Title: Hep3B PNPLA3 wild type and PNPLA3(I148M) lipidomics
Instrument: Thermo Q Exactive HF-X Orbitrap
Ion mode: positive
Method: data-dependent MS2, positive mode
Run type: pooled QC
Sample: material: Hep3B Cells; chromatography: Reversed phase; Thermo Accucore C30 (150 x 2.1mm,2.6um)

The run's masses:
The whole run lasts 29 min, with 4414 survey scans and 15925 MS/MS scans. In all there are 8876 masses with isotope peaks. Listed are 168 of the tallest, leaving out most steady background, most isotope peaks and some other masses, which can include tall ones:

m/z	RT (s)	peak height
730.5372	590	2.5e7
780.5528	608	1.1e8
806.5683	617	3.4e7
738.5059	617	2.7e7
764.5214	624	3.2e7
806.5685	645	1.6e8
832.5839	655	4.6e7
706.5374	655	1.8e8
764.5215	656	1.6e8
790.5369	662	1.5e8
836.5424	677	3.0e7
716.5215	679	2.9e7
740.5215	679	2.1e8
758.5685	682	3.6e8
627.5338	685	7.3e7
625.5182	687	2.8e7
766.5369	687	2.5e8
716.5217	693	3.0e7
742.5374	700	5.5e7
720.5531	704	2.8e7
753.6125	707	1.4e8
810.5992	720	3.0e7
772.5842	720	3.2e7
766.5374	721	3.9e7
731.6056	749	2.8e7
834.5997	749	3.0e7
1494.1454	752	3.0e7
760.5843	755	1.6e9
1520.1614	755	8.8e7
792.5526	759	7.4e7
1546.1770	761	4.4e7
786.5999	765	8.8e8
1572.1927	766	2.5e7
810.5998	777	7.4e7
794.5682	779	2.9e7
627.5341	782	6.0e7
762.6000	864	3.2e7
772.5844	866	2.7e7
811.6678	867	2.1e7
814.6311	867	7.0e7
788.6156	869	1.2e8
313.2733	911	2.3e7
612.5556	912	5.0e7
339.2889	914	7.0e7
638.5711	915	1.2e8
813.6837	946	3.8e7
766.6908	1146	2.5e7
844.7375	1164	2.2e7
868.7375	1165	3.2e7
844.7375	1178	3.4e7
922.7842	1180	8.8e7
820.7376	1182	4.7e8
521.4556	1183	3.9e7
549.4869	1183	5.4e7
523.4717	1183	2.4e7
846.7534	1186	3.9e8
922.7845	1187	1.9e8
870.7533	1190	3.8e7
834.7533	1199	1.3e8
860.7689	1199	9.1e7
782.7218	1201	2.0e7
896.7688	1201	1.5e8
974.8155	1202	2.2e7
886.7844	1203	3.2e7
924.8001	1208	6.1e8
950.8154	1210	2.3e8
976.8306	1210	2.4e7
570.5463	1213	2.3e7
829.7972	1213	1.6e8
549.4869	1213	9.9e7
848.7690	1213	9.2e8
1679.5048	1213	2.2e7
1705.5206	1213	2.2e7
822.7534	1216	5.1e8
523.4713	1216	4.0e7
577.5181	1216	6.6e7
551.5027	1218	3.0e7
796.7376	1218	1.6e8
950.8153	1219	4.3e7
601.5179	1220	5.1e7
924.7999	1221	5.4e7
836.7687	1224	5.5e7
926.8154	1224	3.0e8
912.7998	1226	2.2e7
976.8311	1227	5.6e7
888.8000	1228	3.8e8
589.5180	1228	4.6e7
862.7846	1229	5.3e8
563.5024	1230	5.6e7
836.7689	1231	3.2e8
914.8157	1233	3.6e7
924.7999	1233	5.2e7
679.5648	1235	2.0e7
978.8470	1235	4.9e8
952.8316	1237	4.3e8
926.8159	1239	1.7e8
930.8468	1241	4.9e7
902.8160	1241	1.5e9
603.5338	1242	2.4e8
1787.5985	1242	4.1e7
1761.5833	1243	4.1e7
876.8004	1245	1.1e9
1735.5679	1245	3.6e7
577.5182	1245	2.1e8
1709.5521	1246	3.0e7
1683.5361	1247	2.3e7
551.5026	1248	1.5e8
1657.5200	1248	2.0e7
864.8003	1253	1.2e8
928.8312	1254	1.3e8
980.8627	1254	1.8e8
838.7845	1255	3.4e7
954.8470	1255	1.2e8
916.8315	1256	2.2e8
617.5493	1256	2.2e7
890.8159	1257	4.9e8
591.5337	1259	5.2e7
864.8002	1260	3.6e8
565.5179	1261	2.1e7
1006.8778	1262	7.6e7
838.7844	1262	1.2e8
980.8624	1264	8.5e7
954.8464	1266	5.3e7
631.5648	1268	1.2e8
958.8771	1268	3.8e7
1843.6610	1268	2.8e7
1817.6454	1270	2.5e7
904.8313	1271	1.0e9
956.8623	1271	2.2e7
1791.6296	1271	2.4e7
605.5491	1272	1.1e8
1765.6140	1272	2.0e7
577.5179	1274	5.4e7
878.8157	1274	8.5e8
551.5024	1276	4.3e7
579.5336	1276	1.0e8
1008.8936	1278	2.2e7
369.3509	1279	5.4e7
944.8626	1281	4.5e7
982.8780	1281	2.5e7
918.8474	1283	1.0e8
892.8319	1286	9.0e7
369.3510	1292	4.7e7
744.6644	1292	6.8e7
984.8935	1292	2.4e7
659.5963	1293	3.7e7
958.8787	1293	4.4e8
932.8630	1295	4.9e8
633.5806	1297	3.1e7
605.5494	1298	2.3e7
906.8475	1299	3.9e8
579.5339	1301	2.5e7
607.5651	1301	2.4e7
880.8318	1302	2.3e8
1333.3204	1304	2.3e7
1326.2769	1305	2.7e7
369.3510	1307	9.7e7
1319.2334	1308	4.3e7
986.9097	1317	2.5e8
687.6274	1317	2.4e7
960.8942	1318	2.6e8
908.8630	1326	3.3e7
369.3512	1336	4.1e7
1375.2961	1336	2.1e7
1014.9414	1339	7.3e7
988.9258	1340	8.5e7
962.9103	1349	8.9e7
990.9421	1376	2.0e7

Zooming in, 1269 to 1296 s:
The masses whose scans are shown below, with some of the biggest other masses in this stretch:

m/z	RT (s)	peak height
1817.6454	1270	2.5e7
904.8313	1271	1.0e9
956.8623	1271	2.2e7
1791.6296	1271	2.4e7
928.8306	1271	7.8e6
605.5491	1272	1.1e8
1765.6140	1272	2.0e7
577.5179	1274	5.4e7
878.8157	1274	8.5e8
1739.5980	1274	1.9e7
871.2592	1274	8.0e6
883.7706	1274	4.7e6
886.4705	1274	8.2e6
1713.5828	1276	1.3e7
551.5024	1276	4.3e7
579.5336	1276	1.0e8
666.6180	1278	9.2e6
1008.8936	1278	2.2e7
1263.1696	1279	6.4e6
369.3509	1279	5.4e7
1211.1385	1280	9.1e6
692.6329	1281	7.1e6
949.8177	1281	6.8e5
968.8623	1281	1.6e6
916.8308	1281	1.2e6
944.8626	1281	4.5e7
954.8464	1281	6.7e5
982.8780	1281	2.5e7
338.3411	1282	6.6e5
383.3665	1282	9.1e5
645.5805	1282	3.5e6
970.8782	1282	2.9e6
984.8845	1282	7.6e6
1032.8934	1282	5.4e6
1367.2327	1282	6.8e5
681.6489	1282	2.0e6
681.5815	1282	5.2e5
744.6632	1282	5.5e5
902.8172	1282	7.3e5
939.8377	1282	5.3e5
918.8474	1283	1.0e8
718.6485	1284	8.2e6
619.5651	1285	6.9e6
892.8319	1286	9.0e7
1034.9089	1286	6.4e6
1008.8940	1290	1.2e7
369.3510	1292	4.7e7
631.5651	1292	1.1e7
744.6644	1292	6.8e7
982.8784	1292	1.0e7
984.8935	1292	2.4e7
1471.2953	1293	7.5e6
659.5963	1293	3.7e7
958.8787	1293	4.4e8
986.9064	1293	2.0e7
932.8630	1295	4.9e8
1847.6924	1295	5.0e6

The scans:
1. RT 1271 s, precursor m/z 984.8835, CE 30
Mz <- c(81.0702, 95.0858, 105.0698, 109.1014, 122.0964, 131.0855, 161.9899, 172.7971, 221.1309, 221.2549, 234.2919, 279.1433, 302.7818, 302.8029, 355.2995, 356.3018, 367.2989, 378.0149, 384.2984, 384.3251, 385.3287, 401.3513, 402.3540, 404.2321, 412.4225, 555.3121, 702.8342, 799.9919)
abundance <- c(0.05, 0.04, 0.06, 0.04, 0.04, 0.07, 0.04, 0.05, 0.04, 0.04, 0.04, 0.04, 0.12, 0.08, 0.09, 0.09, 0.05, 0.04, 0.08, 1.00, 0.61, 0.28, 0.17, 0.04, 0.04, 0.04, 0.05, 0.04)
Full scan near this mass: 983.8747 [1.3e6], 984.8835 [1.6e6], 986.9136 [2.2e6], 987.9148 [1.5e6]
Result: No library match. No confident formula.

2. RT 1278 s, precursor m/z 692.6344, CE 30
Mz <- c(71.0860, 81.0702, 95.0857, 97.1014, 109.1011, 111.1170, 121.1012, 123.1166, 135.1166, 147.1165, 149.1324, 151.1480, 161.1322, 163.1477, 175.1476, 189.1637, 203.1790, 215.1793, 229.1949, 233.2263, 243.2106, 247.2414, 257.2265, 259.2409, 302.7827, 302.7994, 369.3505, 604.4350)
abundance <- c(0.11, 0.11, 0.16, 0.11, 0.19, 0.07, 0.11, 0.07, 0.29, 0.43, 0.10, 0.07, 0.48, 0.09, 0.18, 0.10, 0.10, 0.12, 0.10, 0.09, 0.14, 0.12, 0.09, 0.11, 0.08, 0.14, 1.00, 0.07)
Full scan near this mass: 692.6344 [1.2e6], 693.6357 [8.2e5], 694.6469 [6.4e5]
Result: Fragments are those of a cholesteryl ester. Mass fits CE 20:3, C47H78O2, as [M+NH4]+.
Peaks:
  71.0860 C5H11+
  81.0702 C6H9+
  95.0857 C7H11+
  97.1014 C7H13+
  109.1011 C8H13+
  111.1170 C8H15+
  121.1012 C9H13+
  123.1166 C9H15+
  135.1166 C10H15+
  147.1165 C11H15+
  149.1324 C11H17+
  151.1480 C11H19+
  161.1322 C12H17+
  163.1477 C12H19+
  175.1476 C13H19+
  189.1637 C14H21+
  203.1790 C15H23+
  215.1793 C16H23+
  229.1949 C17H25+
  233.2263 C17H29+
  243.2106 C18H27+
  257.2265 C19H29+

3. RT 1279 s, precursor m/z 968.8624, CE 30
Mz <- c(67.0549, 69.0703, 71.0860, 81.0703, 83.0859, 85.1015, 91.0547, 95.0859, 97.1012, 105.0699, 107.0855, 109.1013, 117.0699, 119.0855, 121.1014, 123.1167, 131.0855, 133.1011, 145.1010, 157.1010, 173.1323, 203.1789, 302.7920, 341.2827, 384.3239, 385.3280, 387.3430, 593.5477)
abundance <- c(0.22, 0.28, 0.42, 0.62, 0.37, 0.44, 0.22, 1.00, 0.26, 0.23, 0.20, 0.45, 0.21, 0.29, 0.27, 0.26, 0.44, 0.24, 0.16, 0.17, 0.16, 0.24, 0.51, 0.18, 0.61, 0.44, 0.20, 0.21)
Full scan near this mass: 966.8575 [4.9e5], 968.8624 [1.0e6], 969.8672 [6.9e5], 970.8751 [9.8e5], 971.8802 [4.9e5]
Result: C62H114NO6+; most likely C62H110O6 as [M+NH4]+. No structure assigned. Likely class: Glycerolipids.
Peaks:
  67.0549 C5H7+
  69.0703 C5H9+
  71.0860 C5H11+
  81.0703 C6H9+
  83.0859 C6H11+
  85.1015 C6H13+
  91.0547 C7H7+
  95.0859 C7H11+
  97.1012 C7H13+
  105.0699 C8H9+
  107.0855 C8H11+
  109.1013 C8H13+
  117.0699 C9H9+
  119.0855 C9H11+
  121.1014 C9H13+
  123.1167 C9H15+
  131.0855 C10H11+
  133.1011 C10H13+
  145.1010 C11H13+
  157.1010 C12H13+
  173.1323 C13H17+
  203.1789 C15H23+

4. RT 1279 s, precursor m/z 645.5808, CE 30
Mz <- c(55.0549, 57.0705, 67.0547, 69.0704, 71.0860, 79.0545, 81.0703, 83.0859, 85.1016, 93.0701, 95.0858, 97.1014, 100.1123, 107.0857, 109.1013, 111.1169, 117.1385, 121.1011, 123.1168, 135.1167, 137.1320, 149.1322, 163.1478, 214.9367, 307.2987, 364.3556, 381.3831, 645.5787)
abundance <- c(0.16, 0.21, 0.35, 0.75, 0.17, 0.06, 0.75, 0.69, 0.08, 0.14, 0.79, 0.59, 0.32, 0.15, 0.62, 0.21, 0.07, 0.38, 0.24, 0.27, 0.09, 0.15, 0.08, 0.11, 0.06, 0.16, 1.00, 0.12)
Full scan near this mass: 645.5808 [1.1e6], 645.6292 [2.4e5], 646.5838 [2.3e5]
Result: Ion formula C42H77O4+; adduct and structure open. Likely class: Glycerolipids.
Peaks:
  55.0549 C4H7+
  57.0705 C4H9+
  67.0547 C5H7+
  69.0704 C5H9+
  71.0860 C5H11+
  79.0545 C6H7+
  81.0703 C6H9+
  83.0859 C6H11+
  85.1016 C6H13+
  93.0701 C7H9+
  95.0858 C7H11+
  97.1014 C7H13+
  107.0857 C8H11+
  109.1013 C8H13+
  111.1169 C8H15+
  121.1011 C9H13+
  123.1168 C9H15+
  135.1167 C10H15+
  137.1320 C10H17+
  149.1322 C11H17+
  163.1478 C12H19+
  645.5787 precursor

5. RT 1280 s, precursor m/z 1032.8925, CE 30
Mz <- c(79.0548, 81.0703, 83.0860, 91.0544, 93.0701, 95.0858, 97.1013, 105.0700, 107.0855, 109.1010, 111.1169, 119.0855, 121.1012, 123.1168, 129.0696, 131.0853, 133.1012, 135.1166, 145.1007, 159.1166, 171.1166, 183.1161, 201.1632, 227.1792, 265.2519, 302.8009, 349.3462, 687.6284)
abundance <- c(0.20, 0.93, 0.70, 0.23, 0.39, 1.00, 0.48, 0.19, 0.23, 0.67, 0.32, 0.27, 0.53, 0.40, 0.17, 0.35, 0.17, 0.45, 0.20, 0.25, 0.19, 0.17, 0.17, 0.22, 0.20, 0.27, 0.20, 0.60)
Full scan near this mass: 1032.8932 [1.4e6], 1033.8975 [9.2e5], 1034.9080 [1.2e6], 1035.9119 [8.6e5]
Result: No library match. No confident formula.

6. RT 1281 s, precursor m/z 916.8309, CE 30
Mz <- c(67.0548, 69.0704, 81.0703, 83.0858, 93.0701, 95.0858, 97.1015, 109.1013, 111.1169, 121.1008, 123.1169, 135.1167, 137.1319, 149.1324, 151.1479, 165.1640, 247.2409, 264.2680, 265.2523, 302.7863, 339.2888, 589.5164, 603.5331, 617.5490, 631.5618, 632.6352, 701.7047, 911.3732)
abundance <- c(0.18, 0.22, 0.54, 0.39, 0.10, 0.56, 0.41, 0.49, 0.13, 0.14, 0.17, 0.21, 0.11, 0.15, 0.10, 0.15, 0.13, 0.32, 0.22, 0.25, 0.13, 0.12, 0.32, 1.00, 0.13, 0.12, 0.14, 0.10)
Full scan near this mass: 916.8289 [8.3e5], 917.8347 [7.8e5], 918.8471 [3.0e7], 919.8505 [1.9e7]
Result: Level 3: TG 55:3 | C58H106O6 | [M+NH4]+. Only the total of carbons and double bonds is known.
Peaks:
  67.0548 C5H7+
  69.0704 C5H9+
  81.0703 C6H9+
  83.0858 C6H11+
  93.0701 C7H9+
  95.0858 C7H11+
  97.1015 C7H13+
  109.1013 C8H13+
  111.1169 C8H15+
  121.1008 C9H13+
  123.1169 C9H15+
  135.1167 C10H15+
  137.1319 C10H17+
  149.1324 C11H17+
  151.1479 C11H19+
  165.1640 C12H21+
  265.2523 C18H33O+
  632.6352 C42H82NO2+

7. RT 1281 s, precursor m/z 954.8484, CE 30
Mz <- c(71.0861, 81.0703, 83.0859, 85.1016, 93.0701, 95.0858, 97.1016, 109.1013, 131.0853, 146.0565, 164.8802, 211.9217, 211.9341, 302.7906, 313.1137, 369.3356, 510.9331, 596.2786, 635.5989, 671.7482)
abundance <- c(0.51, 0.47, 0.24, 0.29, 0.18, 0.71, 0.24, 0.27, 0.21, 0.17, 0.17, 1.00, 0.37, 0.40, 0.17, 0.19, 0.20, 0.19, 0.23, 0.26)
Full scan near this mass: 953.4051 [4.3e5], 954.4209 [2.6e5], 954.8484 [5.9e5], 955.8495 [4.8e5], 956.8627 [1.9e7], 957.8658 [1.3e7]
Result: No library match. No confident formula.

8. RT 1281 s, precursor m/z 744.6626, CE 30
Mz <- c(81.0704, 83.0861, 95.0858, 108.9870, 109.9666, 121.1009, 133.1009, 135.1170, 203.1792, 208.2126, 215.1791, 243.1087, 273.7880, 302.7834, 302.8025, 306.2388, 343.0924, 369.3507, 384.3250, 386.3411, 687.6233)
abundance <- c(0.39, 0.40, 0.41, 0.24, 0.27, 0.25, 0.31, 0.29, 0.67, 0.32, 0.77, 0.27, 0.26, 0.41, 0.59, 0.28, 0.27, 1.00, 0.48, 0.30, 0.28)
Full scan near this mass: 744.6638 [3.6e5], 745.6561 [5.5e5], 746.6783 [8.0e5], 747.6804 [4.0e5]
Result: Lipid: CE 24:5 (C51H82O2, [M+NH4]+). The chain is known only by its carbons and double bonds.
Peaks:
  81.0704 C6H9+
  83.0861 C6H11+
  95.0858 C7H11+
  121.1009 C9H13+
  133.1009 C10H13+
  135.1170 C10H15+
  203.1792 C15H23+
  215.1791 C16H23+

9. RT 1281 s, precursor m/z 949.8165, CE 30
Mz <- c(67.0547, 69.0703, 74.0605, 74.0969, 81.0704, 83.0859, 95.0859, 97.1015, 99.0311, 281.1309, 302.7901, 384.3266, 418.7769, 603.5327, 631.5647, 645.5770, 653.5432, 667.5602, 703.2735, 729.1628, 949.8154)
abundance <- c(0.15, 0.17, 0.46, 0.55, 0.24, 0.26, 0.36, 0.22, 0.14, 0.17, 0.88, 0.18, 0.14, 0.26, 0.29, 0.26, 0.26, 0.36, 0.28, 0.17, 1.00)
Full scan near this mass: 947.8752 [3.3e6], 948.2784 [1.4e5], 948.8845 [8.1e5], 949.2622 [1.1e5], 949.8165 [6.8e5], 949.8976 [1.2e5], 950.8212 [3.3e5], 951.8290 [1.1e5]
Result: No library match. No confident formula.

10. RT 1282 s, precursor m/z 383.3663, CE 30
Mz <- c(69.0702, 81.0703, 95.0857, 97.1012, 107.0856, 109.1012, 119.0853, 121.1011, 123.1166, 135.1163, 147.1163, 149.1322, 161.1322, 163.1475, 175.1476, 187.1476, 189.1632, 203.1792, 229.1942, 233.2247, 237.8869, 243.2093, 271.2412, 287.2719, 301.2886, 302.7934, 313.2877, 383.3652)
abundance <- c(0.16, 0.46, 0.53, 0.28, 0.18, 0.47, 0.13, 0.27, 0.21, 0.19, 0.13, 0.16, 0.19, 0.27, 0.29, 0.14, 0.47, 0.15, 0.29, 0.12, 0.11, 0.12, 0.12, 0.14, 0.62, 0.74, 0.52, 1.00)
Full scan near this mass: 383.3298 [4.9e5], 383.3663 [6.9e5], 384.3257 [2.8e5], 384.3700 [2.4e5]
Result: Ion formula C28H47+; adduct and structure open.
Peaks:
  69.0702 C5H9+
  81.0703 C6H9+
  95.0857 C7H11+
  97.1012 C7H13+
  107.0856 C8H11+
  109.1012 C8H13+
  119.0853 C9H11+
  121.1011 C9H13+
  123.1166 C9H15+
  135.1163 C10H15+
  147.1163 C11H15+
  149.1322 C11H17+
  161.1322 C12H17+
  163.1475 C12H19+
  175.1476 C13H19+
  187.1476 C14H19+ (C14H28 lost)
  189.1632 C14H21+ (C14H26 lost)
  203.1792 C15H23+ (C13H24 lost)
  383.3652 precursor

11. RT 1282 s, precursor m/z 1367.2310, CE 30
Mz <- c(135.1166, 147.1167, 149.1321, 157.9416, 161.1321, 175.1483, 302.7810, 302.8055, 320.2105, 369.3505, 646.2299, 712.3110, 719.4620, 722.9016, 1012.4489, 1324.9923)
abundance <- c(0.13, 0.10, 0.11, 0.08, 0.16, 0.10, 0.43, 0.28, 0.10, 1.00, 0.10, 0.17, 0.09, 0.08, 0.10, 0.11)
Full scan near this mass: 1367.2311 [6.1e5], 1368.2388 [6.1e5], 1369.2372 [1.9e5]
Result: Elutes with scan 2, and the two masses fit one molecule, C47H78O2, as [M+NH4]+ there and [2M+NH4]+ here. The ion is then C94H160NO4+.

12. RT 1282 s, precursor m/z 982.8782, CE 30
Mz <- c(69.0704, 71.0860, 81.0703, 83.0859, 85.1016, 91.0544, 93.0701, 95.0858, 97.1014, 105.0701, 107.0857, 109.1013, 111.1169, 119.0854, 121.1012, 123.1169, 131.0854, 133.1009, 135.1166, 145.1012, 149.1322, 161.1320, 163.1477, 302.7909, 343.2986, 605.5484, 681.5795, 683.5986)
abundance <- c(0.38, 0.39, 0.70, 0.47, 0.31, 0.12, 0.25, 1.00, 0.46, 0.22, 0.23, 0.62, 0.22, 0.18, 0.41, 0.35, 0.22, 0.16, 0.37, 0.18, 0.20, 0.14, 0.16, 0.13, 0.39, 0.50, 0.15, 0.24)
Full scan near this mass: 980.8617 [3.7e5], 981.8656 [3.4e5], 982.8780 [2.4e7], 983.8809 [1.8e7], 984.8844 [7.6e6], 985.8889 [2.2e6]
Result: Level 3: TG 60:5 | C63H112O6 | [M+NH4]+. Only the total of carbons and double bonds is known.
Peaks:
  69.0704 C5H9+
  71.0860 C5H11+
  81.0703 C6H9+
  83.0859 C6H11+
  85.1016 C6H13+
  91.0544 C7H7+
  93.0701 C7H9+
  95.0858 C7H11+
  97.1014 C7H13+
  105.0701 C8H9+
  107.0857 C8H11+
  109.1013 C8H13+
  111.1169 C8H15+
  119.0854 C9H11+
  121.1012 C9H13+
  123.1169 C9H15+
  131.0854 C10H11+
  133.1009 C10H13+
  135.1166 C10H15+
  145.1012 C11H13+
  149.1322 C11H17+
  161.1320 C12H17+
  163.1477 C12H19+
  683.5986 C45H79O4+

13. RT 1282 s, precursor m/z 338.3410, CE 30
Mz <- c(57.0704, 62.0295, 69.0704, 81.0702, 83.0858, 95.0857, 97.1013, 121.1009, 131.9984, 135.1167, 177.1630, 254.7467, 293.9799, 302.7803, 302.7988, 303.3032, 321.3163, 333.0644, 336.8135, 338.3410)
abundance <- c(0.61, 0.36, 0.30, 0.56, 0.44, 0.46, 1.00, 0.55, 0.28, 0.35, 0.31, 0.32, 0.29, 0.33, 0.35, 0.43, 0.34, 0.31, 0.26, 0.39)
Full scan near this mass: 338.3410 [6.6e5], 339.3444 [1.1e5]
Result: Ion formula C22H44NO+; adduct and structure open.
Peaks:
  57.0704 C4H9+
  69.0704 C5H9+
  81.0702 C6H9+
  83.0858 C6H11+
  95.0857 C7H11+
  97.1013 C7H13+
  121.1009 C9H13+
  135.1167 C10H15+
  321.3163 C22H41O+ (NH3 lost)
  338.3410 precursor

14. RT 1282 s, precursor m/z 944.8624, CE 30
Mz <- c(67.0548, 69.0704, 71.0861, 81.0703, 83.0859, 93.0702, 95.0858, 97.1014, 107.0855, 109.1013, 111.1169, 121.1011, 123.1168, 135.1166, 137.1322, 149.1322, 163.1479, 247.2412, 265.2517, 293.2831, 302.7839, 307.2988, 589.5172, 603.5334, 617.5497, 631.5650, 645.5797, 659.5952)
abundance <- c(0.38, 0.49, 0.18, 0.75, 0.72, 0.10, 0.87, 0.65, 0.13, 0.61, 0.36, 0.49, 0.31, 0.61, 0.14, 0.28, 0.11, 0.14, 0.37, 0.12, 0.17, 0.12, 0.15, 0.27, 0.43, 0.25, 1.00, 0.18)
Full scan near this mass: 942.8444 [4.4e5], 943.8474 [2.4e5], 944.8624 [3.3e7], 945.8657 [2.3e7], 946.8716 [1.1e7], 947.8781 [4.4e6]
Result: Lipid: TG 57:3 (C60H110O6, [M+NH4]+). Only the total of carbons and double bonds is known.
Peaks:
  67.0548 C5H7+
  69.0704 C5H9+
  71.0861 C5H11+
  81.0703 C6H9+
  83.0859 C6H11+
  93.0702 C7H9+
  95.0858 C7H11+
  97.1014 C7H13+
  107.0855 C8H11+
  109.1013 C8H13+
  111.1169 C8H15+
  121.1011 C9H13+
  123.1168 C9H15+
  135.1166 C10H15+
  137.1322 C10H17+
  149.1322 C11H17+
  163.1479 C12H19+

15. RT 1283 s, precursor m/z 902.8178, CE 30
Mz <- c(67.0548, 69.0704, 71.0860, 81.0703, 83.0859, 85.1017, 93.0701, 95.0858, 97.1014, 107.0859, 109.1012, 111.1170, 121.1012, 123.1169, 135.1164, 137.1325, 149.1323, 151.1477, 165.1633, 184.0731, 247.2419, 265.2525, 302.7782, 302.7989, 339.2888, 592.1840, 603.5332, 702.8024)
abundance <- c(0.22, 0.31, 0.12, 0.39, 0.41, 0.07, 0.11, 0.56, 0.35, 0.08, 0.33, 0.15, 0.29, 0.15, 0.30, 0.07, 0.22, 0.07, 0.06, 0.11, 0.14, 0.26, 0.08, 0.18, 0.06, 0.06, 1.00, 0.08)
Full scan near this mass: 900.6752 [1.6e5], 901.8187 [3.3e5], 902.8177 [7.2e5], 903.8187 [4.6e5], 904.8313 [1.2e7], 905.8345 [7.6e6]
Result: Level 3: TG 54:3 | C57H104O6 | [M+NH4]+. Only the total of carbons and double bonds is known.
Peaks:
  67.0548 C5H7+
  69.0704 C5H9+
  71.0860 C5H11+
  81.0703 C6H9+
  83.0859 C6H11+
  85.1017 C6H13+
  93.0701 C7H9+
  95.0858 C7H11+
  97.1014 C7H13+
  107.0859 C8H11+
  109.1012 C8H13+
  111.1170 C8H15+
  121.1012 C9H13+
  123.1169 C9H15+
  135.1164 C10H15+
  137.1325 C10H17+
  149.1323 C11H17+
  151.1477 C11H19+
  165.1633 C12H21+
  247.2419 C18H31+
  265.2525 C18H33O+

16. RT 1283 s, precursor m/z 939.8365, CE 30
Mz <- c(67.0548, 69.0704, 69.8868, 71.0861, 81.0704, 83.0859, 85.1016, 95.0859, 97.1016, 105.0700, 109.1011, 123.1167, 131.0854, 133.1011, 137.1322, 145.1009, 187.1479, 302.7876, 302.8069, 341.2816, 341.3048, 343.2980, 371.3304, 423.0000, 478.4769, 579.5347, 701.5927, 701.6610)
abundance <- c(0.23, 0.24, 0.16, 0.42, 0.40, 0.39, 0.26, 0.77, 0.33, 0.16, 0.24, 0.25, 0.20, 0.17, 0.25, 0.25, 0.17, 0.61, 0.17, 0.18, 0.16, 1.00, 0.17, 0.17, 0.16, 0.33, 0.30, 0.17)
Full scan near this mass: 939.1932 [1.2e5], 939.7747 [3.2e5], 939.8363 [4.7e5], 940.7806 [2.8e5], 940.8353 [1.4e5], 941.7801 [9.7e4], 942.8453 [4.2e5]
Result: Best ion formula, uncertain: C61H111O6+. This ion alone may not settle the call.
Peaks:
  67.0548 C5H7+
  69.0704 C5H9+
  71.0861 C5H11+
  81.0704 C6H9+
  83.0859 C6H11+
  85.1016 C6H13+
  95.0859 C7H11+
  97.1016 C7H13+
  105.0700 C8H9+
  109.1011 C8H13+
  123.1167 C9H15+
  131.0854 C10H11+
  133.1011 C10H13+
  137.1322 C10H17+
  145.1009 C11H13+
  187.1479 C14H19+
  341.3048 C21H41O3+
  579.5347 C37H71O4+

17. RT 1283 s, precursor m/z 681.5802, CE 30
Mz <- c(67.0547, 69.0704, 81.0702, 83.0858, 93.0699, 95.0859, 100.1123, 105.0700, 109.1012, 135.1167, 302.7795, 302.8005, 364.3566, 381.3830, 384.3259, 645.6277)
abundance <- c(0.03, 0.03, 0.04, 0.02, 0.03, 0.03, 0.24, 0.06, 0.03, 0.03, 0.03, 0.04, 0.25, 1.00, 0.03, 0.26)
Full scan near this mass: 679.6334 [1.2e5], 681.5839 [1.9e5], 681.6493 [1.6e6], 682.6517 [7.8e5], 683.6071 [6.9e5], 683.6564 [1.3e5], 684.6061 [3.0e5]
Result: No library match. No confident formula. The spectrum may be mixed.

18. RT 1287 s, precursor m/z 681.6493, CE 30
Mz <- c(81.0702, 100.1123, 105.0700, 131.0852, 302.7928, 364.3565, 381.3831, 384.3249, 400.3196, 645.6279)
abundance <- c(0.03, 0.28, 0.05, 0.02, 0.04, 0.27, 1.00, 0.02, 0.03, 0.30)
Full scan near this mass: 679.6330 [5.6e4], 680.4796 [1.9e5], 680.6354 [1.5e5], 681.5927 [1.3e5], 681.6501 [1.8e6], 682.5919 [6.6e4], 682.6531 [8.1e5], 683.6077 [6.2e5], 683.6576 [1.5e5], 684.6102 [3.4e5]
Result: Ion formula C42H85N2O4+; adduct and structure open.

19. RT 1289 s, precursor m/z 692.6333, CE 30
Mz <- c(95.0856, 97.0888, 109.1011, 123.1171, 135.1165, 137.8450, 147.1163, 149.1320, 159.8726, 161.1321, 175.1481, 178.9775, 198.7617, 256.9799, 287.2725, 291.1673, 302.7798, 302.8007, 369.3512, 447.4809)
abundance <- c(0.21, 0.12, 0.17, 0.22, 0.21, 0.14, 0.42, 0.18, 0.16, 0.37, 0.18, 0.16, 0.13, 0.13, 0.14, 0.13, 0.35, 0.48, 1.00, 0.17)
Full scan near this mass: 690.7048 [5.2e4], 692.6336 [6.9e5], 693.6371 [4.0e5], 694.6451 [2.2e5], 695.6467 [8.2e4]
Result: Level 3: CE 20:3 | C47H78O2 | [M+NH4]+.
Peaks:
  95.0856 C7H11+
  109.1011 C8H13+
  123.1171 C9H15+
  135.1165 C10H15+
  147.1163 C11H15+
  149.1320 C11H17+
  161.1321 C12H17+
  175.1481 C13H19+

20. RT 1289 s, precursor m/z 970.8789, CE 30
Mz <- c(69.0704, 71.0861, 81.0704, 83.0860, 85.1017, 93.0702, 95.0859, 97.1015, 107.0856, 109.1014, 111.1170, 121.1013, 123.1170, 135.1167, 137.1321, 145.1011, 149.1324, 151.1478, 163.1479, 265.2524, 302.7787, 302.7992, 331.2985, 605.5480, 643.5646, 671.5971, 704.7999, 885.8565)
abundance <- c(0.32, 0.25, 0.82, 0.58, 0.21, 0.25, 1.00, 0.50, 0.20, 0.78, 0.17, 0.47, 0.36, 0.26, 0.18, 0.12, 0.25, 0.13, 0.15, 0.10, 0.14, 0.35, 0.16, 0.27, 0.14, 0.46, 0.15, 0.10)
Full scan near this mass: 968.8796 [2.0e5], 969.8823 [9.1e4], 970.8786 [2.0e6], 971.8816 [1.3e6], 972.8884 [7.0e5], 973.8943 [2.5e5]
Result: Best ion formula, uncertain: C62H116NO6+.
Peaks:
  69.0704 C5H9+
  71.0861 C5H11+
  81.0704 C6H9+
  83.0860 C6H11+
  85.1017 C6H13+
  93.0702 C7H9+
  95.0859 C7H11+
  97.1015 C7H13+
  107.0856 C8H11+
  109.1014 C8H13+
  111.1170 C8H15+
  121.1013 C9H13+
  123.1170 C9H15+
  135.1167 C10H15+
  137.1321 C10H17+
  145.1011 C11H13+
  149.1324 C11H17+
  151.1478 C11H19+
  163.1479 C12H19+
  265.2524 C18H33O+
  671.5971 C44H79O4+

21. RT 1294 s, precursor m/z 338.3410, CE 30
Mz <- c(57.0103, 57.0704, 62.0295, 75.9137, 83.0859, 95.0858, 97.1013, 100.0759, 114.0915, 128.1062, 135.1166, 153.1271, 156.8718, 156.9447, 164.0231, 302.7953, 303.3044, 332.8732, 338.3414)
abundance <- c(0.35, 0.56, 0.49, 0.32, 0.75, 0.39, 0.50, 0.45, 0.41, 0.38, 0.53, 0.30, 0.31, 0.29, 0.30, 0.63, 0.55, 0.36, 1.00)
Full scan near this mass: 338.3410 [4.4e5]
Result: Likely the lipid FA 22:1 amide (C22H43NO, [M+H]+).
Peaks:
  57.0704 C4H9+
  83.0859 C6H11+
  95.0858 C7H11+
  97.1013 C7H13+
  100.0759 C5H10NO+
  114.0915 C6H12NO+
  135.1166 C10H15+
  153.1271 C10H17O+ (C12H27N lost)
  303.3044 C22H39+ (H2O + NH3 lost)
  338.3414 precursor

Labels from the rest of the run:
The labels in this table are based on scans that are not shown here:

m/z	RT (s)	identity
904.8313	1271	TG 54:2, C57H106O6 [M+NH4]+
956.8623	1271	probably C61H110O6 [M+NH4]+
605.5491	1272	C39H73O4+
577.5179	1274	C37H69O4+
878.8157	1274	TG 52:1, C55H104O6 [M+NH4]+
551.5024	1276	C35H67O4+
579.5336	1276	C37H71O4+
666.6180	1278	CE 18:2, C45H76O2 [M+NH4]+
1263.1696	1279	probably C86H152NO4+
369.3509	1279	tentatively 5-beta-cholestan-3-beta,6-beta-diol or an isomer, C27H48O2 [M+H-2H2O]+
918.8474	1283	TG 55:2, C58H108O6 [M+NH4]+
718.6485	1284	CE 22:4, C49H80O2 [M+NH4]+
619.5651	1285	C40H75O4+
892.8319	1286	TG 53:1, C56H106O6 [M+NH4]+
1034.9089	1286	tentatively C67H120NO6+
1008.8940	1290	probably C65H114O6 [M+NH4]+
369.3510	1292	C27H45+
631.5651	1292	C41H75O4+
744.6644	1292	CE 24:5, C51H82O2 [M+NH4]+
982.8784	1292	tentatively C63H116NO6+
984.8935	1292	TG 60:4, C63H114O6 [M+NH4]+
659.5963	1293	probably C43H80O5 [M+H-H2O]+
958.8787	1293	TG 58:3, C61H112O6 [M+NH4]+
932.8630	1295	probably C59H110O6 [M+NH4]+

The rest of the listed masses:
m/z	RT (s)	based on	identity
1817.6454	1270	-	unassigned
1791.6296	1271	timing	probably [2M+NH4]+ of the molecule that gives 904.8313 (TG 54:2)
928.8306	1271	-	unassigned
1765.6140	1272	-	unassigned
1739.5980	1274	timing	probably [2M+NH4]+ of the molecule that gives 878.8157 (TG 52:1)
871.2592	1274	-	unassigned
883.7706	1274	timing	probably [M+Na]+ of the molecule that gives 878.8157 (TG 52:1)
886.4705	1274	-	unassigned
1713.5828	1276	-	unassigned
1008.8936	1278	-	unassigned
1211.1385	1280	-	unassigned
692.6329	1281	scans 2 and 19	CE 20:3, C47H78O2 [M+NH4]+
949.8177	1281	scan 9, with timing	probably [M+Na]+ of the molecule that gives 944.8626 (TG 57:3)
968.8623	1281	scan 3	probably C62H110O6 [M+NH4]+
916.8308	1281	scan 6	TG 55:3, C58H106O6 [M+NH4]+
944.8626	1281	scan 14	TG 57:3, C60H110O6 [M+NH4]+
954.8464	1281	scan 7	unassigned
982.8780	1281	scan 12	TG 60:5, C63H112O6 [M+NH4]+
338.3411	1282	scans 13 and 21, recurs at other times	likely FA 22:1 amide, C22H43NO [M+H]+, usually a lab contaminant (perhaps background, or a peak's tail)
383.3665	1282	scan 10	C28H47+
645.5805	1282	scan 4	C42H77O4+
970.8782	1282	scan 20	tentatively C62H116NO6+
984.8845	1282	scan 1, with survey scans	probably an isotope peak of 982.8780
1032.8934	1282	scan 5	unassigned
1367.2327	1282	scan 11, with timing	probably [2M+NH4]+ of the molecule that gives 692.6329 (CE 20:3)
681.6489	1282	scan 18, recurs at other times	probably C42H85N2O4+ (perhaps background, or a peak's tail)
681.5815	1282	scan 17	unassigned
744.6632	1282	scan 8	CE 24:5, C51H82O2 [M+NH4]+
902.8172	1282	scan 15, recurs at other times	TG 54:3, C57H104O6 [M+NH4]+ (perhaps background, or a peak's tail)
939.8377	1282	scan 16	tentatively C61H111O6+
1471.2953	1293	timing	probably [2M+NH4]+ of the molecule that gives 744.6644 (CE 24:5)
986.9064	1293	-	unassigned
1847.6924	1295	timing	probably [2M+NH4]+ of the molecule that gives 932.8630 (C59H110O6)

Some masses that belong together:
- At 1271 s, 2 masses probably come from one molecule, TG 54:2 (C57H106O6): 904.8313 [M+NH4]+ and 1791.6296 [2M+NH4]+.
- At 1274 s, 3 masses probably come from one molecule, TG 52:1 (C55H104O6): 878.8157 [M+NH4]+, 883.7706 [M+Na]+ and 1739.5980 [2M+NH4]+.
- At 1281 s, 2 masses probably come from one molecule, CE 20:3 (C47H78O2): 692.6329 [M+NH4]+ and 1367.2327 [2M+NH4]+.
- At 1281 s, 2 masses probably come from one molecule, TG 57:3 (C60H110O6): 944.8626 [M+NH4]+ and 949.8177 [M+Na]+.
- At 1292 s, 2 masses probably come from one molecule, CE 24:5 (C51H82O2): 744.6644 [M+NH4]+ and 1471.2953 [2M+NH4]+.
- At 1295 s, 2 masses probably come from one molecule, C59H110O6: 932.8630 [M+NH4]+ and 1847.6924 [2M+NH4]+.